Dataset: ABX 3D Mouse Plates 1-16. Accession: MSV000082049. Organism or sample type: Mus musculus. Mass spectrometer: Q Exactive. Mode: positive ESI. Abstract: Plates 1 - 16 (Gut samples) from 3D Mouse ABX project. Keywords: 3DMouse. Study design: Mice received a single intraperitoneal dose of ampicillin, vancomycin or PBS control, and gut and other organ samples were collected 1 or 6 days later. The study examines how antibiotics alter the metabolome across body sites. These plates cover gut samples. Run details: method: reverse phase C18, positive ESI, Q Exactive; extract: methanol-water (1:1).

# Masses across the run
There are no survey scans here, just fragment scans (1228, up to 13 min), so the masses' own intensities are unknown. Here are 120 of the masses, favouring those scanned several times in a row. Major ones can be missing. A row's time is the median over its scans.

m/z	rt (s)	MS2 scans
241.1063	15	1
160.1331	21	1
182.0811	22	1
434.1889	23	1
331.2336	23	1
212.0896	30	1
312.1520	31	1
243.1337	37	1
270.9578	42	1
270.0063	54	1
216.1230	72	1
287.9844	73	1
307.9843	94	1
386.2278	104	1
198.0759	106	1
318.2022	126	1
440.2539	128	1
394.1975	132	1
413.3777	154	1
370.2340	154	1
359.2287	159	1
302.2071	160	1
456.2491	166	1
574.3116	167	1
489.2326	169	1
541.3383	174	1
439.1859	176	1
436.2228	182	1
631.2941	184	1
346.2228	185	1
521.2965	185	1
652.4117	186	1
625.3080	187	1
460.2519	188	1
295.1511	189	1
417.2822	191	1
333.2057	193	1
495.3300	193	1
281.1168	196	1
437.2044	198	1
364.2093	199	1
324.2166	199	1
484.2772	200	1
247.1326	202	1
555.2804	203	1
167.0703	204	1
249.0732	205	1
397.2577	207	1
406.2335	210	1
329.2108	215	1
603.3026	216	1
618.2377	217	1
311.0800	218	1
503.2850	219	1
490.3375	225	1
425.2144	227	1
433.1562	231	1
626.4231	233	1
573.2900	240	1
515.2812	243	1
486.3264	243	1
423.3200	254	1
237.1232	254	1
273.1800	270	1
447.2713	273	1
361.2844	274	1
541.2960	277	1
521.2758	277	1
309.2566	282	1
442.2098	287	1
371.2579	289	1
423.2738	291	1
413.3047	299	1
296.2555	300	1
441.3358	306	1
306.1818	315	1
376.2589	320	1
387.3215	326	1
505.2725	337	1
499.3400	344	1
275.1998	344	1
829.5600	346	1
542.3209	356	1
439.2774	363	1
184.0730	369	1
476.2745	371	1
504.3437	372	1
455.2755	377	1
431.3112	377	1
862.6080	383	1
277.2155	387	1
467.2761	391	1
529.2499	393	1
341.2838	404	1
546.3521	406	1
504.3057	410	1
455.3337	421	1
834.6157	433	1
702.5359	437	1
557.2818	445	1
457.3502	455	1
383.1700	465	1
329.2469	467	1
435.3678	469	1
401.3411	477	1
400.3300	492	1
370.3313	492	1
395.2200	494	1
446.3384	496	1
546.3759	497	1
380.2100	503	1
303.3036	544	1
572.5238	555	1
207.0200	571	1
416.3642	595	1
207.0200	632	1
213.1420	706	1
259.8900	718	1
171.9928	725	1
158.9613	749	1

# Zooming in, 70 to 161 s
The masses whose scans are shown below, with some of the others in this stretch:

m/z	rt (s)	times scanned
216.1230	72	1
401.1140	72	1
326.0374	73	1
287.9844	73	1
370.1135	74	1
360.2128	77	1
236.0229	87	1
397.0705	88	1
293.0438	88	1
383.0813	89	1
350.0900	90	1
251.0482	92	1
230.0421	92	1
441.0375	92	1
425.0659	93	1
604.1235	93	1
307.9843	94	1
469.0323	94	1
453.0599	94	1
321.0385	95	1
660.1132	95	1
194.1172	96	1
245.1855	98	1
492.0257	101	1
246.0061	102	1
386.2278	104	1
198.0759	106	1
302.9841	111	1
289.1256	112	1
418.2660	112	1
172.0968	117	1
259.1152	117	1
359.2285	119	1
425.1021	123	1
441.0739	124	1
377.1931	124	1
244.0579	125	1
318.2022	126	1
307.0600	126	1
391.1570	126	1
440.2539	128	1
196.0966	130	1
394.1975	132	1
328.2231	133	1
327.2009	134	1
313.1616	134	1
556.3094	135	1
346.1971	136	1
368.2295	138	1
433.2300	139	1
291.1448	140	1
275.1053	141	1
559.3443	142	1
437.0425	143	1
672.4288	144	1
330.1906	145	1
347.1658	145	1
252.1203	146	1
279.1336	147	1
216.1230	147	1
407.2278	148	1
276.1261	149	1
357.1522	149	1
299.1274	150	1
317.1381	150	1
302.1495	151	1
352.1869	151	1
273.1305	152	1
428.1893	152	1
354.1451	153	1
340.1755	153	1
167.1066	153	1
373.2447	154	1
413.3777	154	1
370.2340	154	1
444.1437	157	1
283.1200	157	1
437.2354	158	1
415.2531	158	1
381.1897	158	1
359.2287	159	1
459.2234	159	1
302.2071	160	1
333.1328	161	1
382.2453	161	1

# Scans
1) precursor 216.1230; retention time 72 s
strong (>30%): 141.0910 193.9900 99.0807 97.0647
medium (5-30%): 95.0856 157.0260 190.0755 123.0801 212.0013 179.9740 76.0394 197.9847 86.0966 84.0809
Composition C10H18NO4+; not identified further. Likely class: Carboxylic acids and derivatives.
Fragment ions:
76.0394: C2H6NO2+
84.0809: C5H10N+
86.0966: C5H12N+
95.0856: C7H11+
97.0647: C6H9O+
99.0807: C6H11O+
123.0801: C8H11O+ (loss of C2H7NO3)
141.0910: C8H13O2+ (loss of C2H5NO2)

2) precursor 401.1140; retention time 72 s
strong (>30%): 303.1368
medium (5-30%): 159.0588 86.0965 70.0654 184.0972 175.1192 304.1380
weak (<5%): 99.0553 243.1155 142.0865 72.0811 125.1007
[M+H]+ of C13H25N2O8PS; best candidate, uncertain: S-acetylphosphopantotheine, CC(=O)SCCNC(=O)CCNC(=O)C(O)C(C)(C)COP(=O)(O)O. Likely class: Carboxylic acids and derivatives.
Possible structures for C13H25N2O8PS [M+H]+ (probability):
S-acetylphosphopantotheine, CC(=O)SCCNC(=O)CCNC(=O)C(O)C(C)(C)COP(=O)(O)O: 0.64
something else: 0.36
Fragment ions:
70.0654: C4H8N+
86.0965: C5H12N+
99.0553: C4H7N2O+
159.0588: C6H11N2OS+
184.0972: C9H14NO3+
303.1368: C13H23N2O4S+ (loss of H3PO4)

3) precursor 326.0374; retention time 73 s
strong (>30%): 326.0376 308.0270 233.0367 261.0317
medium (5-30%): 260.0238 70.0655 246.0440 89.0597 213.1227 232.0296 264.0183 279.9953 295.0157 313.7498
[M+H]+ of C11H11N5O3S2, probably Urothion, CSc1c(C(O)CO)sc2nc3nc(N)[nH]c(=O)c3nc12. Likely class: Pteridines and derivatives.
Possible structures for C11H11N5O3S2 [M+H]+ (probability):
Urothion, CSc1c(C(O)CO)sc2nc3nc(N)[nH]c(=O)c3nc12: 0.74
something else: 0.26
Fragment ions:
70.0655: C4H8N+
232.0296: C9H6N5OS+ (loss of C2H6O2S)
233.0367: C9H7N5OS+•
246.0440: C10H8N5OS+ (loss of CH4O2S)
260.0238: C10H6N5O2S+
261.0317: C10H7N5O2S+•
264.0183: C9H6N5O3S+ (loss of C2H6S)
279.9953: C9H6N5O2S2+ (loss of C2H6O)
308.0270: C11H10N5O2S2+ (loss of H2O)
326.0376: C11H12N5O3S2+ (precursor)

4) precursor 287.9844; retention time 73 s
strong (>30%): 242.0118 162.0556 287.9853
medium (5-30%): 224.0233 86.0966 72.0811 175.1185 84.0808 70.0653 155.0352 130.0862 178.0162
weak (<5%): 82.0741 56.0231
Low-mass fragments fit 86.0966 C5H12N+, 84.0808 C5H10N+, 72.0811 C4H10N+, 70.0653 C4H8N+. No formula scored well. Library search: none.

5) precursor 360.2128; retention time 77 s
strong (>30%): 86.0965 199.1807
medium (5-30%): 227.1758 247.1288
Likely formula C16H29N3O6 ([M+H]+, ion C16H30N3O6+).
Possible structures for C16H29N3O6 [M+H]+ (probability):
Ile-Ile-Asp, CCC(C)C(N)C(=O)NC(C(=O)NC(CC(=O)O)C(=O)O)C(C)CC: 0.11
Ile-Leu-Asp, CCC(C)C(N)C(=O)NC(CC(C)C)C(=O)NC(CC(=O)O)C(=O)O: 0.09
Leu-Ile-Asp, CCC(C)C(NC(=O)C(N)CC(C)C)C(=O)NC(CC(=O)O)C(=O)O: 0.08
Leu-Leu-Asp, CC(C)CC(N)C(=O)NC(CC(C)C)C(=O)NC(CC(=O)O)C(=O)O: 0.06
something else: 0.66
Fragment ions:
86.0965: C5H12N+
199.1807: C11H23N2O+
227.1758: C12H23N2O2+
247.1288: C10H19N2O5+

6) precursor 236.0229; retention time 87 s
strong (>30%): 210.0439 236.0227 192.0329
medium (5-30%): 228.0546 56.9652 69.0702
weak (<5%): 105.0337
Reads as calcium adduct ion (CaC9H10NO4+).

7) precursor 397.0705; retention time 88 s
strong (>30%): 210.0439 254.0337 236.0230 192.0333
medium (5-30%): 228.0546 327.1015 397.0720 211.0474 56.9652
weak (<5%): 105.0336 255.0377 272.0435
Candidate ion formulas, none certain: C16H17N2O8S+, score 0.13. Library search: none.

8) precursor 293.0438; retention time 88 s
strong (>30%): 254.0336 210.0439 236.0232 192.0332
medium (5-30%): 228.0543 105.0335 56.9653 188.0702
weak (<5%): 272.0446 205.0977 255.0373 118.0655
Reads as calcium adduct ion (CaC11H13N2O5+).

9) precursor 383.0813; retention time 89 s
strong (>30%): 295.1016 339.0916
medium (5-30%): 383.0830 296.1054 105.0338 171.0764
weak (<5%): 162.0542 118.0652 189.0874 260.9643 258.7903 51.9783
Neutral losses: CO2 to 339.0916. Low-mass fragments fit 171.0764 C7H11N2O3+. No formula scored well. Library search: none.

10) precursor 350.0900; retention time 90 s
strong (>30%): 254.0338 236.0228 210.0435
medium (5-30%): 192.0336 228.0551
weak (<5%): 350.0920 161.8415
Candidate ion formulas, none certain: C13H20NO8S+, score 0.54; C16H17ClN3O4+, score 0.10. Assuming C13H20NO8S+: peaks explained: 254.0338 C7H12NO7S+, 236.0228 C7H10NO6S+, 210.0435 C6H12NO5S+, 192.0336 C6H10NO4S+. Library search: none.

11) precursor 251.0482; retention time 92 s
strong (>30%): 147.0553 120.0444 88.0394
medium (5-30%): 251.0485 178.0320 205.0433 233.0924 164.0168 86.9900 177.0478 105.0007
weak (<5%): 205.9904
Likely formula C11H10N2O3S ([M+H]+, ion C11H11N2O3S+).
Possible structures for C11H10N2O3S [M+H]+ (probability):
O=C(O)C1CSC2(N1)C(=O)Nc1ccccc12: 0.18
O=C(O)C1CSC2Nc3ccccc3C(=O)N21 (in silico): 0.09
something else: 0.73
Fragment ions:
86.9900: C3H3OS+
88.0394: C3H6NO2+
105.0007: C3H5O2S+
120.0444: C7H6NO+
147.0553: C8H7N2O+
164.0168: C8H6NOS+ (loss of C3H5NO2)
177.0478: C9H9N2S+ (loss of C2H2O3)
178.0320: C9H8NOS+ (loss of C2H3NO2)
205.0433: C10H9N2OS+ (loss of CH2O2)
251.0485: C11H11N2O3S+ (precursor)

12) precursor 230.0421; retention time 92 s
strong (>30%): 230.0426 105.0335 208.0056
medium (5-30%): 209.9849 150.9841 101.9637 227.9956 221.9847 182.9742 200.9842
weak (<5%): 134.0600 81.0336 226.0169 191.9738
Reads as iron adduct ion (FeC9H18OS+).

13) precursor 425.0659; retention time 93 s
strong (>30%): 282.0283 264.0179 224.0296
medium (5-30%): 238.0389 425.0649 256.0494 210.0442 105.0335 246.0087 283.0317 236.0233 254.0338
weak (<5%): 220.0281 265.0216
Candidate ion formulas, none certain: C17H17N2O9S+, score 0.18. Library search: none.

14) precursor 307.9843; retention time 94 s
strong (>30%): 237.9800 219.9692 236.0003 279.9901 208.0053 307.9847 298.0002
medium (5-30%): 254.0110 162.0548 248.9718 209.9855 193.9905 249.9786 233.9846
Reads as iron adduct ion (FeC11H10NO6+).

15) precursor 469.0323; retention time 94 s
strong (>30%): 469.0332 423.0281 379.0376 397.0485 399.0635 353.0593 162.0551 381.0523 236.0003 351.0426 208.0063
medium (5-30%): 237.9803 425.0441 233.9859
Neutral losses: CO2 to 425.0441, CH2O2 to 423.0281. Candidate ion formulas, none certain: C21H13N2O9S+, score 0.28. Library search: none.

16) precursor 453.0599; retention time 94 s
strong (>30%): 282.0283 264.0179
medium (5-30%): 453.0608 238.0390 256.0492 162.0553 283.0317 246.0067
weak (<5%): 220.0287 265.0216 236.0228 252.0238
Candidate ion formulas, none certain: C18H17N2O10S+, score 0.72. Top candidate: [M+H]+ of C18H16N2O10S. Assuming C18H17N2O10S+: peaks explained: 282.0283 C8H12NO8S+, 264.0179 C8H10NO7S+, 246.0067 C8H8NO6S+, 162.0553 C9H8NO2+. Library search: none.

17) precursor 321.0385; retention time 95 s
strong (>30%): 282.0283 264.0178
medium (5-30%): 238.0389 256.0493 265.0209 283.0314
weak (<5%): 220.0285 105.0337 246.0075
Candidate ion formulas, none certain: C13H10ClN4O4+, score 0.16. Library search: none.

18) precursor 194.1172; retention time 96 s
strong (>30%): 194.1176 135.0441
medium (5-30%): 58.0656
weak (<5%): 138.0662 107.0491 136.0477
[M]+ of C11H16NO2; best candidate, uncertain: (4-carboxyphenyl)methyl-trimethylazanium, C[N+](C)(C)Cc1ccc(C(=O)O)cc1.
Possible structures for C11H16NO2 [M]+ (probability):
(4-carboxyphenyl)methyl-trimethylazanium, C[N+](C)(C)Cc1ccc(C(=O)O)cc1: 0.57
(3-carboxyphenyl)methyl-trimethylazanium, C[N+](C)(C)Cc1cccc(C(=O)O)c1: 0.06
something else: 0.37
Fragment ions:
58.0656: C3H8N+
107.0491: C7H7O+ (loss of C4H9NO)
135.0441: C8H7O2+ (loss of C3H9N)
194.1176: C11H16NO2+ (precursor)

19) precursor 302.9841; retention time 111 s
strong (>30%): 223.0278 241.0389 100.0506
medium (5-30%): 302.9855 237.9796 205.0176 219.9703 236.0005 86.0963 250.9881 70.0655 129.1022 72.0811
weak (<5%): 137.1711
Neutral losses: SO3 to 223.0278. Low-mass fragments fit 100.0506 C3H6N3O+, 86.0963 C5H12N+, 72.0811 C4H10N+, 70.0655 C4H8N+. No formula scored well. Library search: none.

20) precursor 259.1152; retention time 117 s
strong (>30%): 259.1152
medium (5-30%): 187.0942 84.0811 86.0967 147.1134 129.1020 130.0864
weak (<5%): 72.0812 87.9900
Low-mass fragments fit 130.0864 C6H12NO2+, 86.0967 C5H12N+, 84.0811 C5H10N+, 72.0812 C4H10N+. No formula scored well. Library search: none.

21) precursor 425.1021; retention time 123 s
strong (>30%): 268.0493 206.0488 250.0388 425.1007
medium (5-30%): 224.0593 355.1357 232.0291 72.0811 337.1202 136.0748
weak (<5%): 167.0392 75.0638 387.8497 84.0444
Low-mass fragments fit 72.0811 C4H10N+. No formula scored well. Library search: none.

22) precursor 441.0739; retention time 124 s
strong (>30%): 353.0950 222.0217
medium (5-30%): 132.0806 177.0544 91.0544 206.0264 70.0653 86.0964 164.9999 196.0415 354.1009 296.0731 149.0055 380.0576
Low-mass fragments fit 132.0806 C9H10N+, 91.0544 C7H7+, 86.0964 C5H12N+, 70.0653 C4H8N+. Candidate ion formulas, none certain: C15H18N2NaO12+, score 0.35; C21H17N2O7S+, score 0.14. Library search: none.

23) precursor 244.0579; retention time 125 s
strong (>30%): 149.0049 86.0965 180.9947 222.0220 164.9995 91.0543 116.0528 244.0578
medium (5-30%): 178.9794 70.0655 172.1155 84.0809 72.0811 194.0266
Composition C11H11NNaO4+; not identified further. Another ion of the same compound would help confirm this. Much of the strong signal is not assigned to this ion.

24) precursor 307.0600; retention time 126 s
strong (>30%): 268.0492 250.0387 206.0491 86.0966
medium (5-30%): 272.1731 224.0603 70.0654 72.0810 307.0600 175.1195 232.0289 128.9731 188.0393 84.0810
Reads as calcium adduct ion (CaC12H15N2O5+).

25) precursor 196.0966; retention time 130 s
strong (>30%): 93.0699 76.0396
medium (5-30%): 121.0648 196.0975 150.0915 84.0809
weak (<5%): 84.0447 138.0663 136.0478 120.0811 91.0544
Tentatively the lipid FA 8:3 amide of glycine (C10H13NO3, [M+H]+).
Fragment ions:
76.0396: C2H6NO2+
84.0447: C4H6NO+
84.0809: C5H10N+
93.0699: C7H9+
121.0648: C8H9O+ (loss of C2H5NO2)
150.0915: C9H12NO+ (loss of CH2O2)
196.0975: C10H14NO3+ (precursor)

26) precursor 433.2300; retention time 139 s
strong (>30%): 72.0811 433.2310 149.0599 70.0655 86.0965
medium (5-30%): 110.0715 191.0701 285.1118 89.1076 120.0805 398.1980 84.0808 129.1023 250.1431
Low-mass fragments fit 120.0805 C8H10N+, 89.1076 C4H13N2+, 86.0965 C5H12N+, 84.0808 C5H10N+, 72.0811 C4H10N+, 70.0655 C4H8N+. No formula scored well. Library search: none.

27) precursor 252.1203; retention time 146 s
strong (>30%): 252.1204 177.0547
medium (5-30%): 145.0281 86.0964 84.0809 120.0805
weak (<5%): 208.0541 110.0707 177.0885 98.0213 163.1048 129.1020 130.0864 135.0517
Ion formula probably C11H19NNaO4+.

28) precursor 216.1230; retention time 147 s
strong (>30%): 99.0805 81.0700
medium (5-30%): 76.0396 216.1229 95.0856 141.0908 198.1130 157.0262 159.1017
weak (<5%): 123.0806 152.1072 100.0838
Likely formula C10H17NO4 ([M+H]+, ion C10H18NO4+). Likely class: Carboxylic acids and derivatives.
Possible structures for C10H17NO4 [M+H]+ (probability):
CC1CCCC(CC(=O)NCC(=O)O)O1 (in silico): 0.15
something else: 0.85
Fragment ions:
76.0396: C2H6NO2+
81.0700: C6H9+
95.0856: C7H11+
99.0805: C6H11O+
123.0806: C8H11O+ (loss of C2H7NO3)
141.0908: C8H13O2+ (loss of C2H5NO2)
159.1017: C8H15O3+ (loss of C2H3NO)
198.1130: C10H16NO3+ (loss of H2O)
216.1229: C10H18NO4+ (precursor)

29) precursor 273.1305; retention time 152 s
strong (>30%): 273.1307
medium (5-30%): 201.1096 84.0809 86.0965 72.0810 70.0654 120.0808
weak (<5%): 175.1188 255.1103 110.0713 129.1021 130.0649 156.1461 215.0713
Low-mass fragments fit 130.0649 C9H8N+, 120.0808 C8H10N+, 110.0713 C5H8N3+, 86.0965 C5H12N+, 84.0809 C5H10N+, 72.0810 C4H10N+, 70.0654 C4H8N+. Candidate ion formulas, none certain: C9H17N6O4+, score 0.35. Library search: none.

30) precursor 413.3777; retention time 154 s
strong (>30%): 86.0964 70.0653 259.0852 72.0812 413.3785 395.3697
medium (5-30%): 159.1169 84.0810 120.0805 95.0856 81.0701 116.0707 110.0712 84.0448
Low-mass fragments fit 159.1169 C12H15+, 120.0805 C8H10N+, 116.0707 C5H10NO2+, 110.0712 C5H8N3+, 95.0856 C7H11+, 86.0964 C5H12N+, 84.0810 C5H10N+, 84.0448 C4H6NO+, 81.0701 C6H9+, 72.0812 C4H10N+, 70.0653 C4H8N+. No formula scored well. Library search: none.

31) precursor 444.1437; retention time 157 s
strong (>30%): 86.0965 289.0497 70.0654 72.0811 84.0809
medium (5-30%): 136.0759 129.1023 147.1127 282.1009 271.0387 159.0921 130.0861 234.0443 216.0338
Low-mass fragments fit 159.0921 C10H11N2+, 147.1127 C6H15N2O2+, 136.0759 C8H10NO+, 129.1023 C6H13N2O+, 86.0965 C5H12N+, 84.0809 C5H10N+, 72.0811 C4H10N+, 70.0654 C4H8N+. Candidate ion formulas, none certain: C18H26N3O8S+, score 0.37. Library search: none.

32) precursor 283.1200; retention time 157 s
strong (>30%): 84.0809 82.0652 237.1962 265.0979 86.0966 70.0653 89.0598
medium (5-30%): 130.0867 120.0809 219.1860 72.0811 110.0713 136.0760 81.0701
Low-mass fragments fit 136.0760 C8H10NO+, 130.0867 C6H12NO2+, 120.0809 C8H10N+, 110.0713 C5H8N3+, 89.0598 C4H9O2+, 86.0966 C5H12N+, 84.0809 C5H10N+, 82.0652 C5H8N+, 81.0701 C6H9+, 72.0811 C4H10N+, 70.0653 C4H8N+. No formula scored well. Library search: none.

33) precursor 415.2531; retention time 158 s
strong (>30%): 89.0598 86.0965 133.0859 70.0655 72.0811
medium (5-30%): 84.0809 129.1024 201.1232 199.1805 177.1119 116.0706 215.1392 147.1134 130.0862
Low-mass fragments fit 129.1024 C6H13N2O+, 116.0706 C5H10NO2+, 89.0598 C4H9O2+, 86.0965 C5H12N+, 84.0809 C5H10N+, 72.0811 C4H10N+, 70.0655 C4H8N+. No formula scored well. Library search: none.

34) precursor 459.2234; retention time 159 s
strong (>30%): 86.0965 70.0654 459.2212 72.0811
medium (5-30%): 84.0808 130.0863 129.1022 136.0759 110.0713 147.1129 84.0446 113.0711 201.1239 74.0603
Low-mass fragments fit 147.1129 C6H15N2O2+, 136.0759 C8H10NO+, 130.0863 C6H12NO2+, 113.0711 C5H9N2O+, 110.0713 C5H8N3+, 86.0965 C5H12N+, 84.0808 C5H10N+, 84.0446 C4H6NO+, 74.0603 C3H8NO+, 72.0811 C4H10N+, 70.0654 C4H8N+. Candidate ion formulas, none certain: C23H31N4O6+, score 0.36. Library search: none.

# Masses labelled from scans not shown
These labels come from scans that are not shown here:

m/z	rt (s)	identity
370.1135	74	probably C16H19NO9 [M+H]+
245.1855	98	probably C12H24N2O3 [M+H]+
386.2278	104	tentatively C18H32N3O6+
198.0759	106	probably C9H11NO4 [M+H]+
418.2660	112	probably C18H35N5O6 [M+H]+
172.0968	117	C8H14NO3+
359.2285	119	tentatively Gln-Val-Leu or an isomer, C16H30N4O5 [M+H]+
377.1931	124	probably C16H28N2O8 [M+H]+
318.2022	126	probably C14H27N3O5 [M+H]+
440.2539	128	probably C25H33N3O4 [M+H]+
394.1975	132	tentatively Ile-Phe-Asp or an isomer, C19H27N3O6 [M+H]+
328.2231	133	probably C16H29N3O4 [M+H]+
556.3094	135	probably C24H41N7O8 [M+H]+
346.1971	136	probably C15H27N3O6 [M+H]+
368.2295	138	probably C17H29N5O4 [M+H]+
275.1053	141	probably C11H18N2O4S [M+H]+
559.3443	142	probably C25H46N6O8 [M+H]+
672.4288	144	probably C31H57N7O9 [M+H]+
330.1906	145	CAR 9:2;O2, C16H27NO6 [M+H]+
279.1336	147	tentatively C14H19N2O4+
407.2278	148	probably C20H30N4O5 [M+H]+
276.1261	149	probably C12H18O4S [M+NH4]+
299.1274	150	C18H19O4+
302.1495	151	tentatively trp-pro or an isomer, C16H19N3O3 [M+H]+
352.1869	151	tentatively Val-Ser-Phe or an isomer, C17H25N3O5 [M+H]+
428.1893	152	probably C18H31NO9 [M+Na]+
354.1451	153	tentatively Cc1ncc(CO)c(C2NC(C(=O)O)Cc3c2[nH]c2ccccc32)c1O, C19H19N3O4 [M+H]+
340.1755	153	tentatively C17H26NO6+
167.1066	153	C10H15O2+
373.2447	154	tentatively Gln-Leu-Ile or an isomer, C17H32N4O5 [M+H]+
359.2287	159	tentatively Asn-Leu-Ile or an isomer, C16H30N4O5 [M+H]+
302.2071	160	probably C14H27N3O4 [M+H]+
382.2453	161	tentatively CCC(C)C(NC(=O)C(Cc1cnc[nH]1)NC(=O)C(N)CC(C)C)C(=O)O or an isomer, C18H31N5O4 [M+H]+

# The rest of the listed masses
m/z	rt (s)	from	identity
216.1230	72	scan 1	C10H18NO4+
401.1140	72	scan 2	tentatively S-acetylphosphopantotheine, C13H25N2O8PS [M+H]+
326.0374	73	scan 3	likely Urothion, C11H11N5O3S2 [M+H]+
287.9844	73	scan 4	unlabelled
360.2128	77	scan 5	probably C16H29N3O6 [M+H]+
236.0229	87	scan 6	probably a calcium adduct ion
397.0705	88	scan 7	unlabelled
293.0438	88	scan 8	probably a calcium adduct ion
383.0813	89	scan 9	unlabelled
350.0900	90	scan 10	unlabelled
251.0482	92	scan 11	probably C11H10N2O3S [M+H]+
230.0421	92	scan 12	probably an iron adduct ion
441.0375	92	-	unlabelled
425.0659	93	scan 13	unlabelled
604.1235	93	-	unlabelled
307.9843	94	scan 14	probably an iron adduct ion
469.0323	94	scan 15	unlabelled
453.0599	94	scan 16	unlabelled
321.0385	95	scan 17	unlabelled
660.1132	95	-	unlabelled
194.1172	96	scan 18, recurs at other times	tentatively (4-carboxyphenyl)methyl-trimethylazanium, C11H16NO2 [M]+, usually a lab contaminant (perhaps background, or a peak's tail)
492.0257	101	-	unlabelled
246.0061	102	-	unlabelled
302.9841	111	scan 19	unlabelled
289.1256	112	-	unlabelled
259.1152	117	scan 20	unlabelled
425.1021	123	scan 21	unlabelled
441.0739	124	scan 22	unlabelled
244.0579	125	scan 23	probably C11H11NNaO4+ (the spectrum may be mixed)
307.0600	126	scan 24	probably a calcium adduct ion
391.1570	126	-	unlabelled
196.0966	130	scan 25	tentatively FA 8:3 amide of glycine, C10H13NO3 [M+H]+
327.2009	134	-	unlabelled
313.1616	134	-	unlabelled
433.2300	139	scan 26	unlabelled
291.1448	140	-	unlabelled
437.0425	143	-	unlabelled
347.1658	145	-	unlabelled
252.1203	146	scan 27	tentatively C11H19NNaO4+
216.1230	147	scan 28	probably C10H17NO4 [M+H]+
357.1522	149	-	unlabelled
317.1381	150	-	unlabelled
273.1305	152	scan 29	unlabelled
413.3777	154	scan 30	unlabelled
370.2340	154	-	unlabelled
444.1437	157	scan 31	unlabelled
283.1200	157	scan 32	unlabelled
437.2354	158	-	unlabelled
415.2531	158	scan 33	unlabelled
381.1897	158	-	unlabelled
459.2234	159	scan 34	unlabelled
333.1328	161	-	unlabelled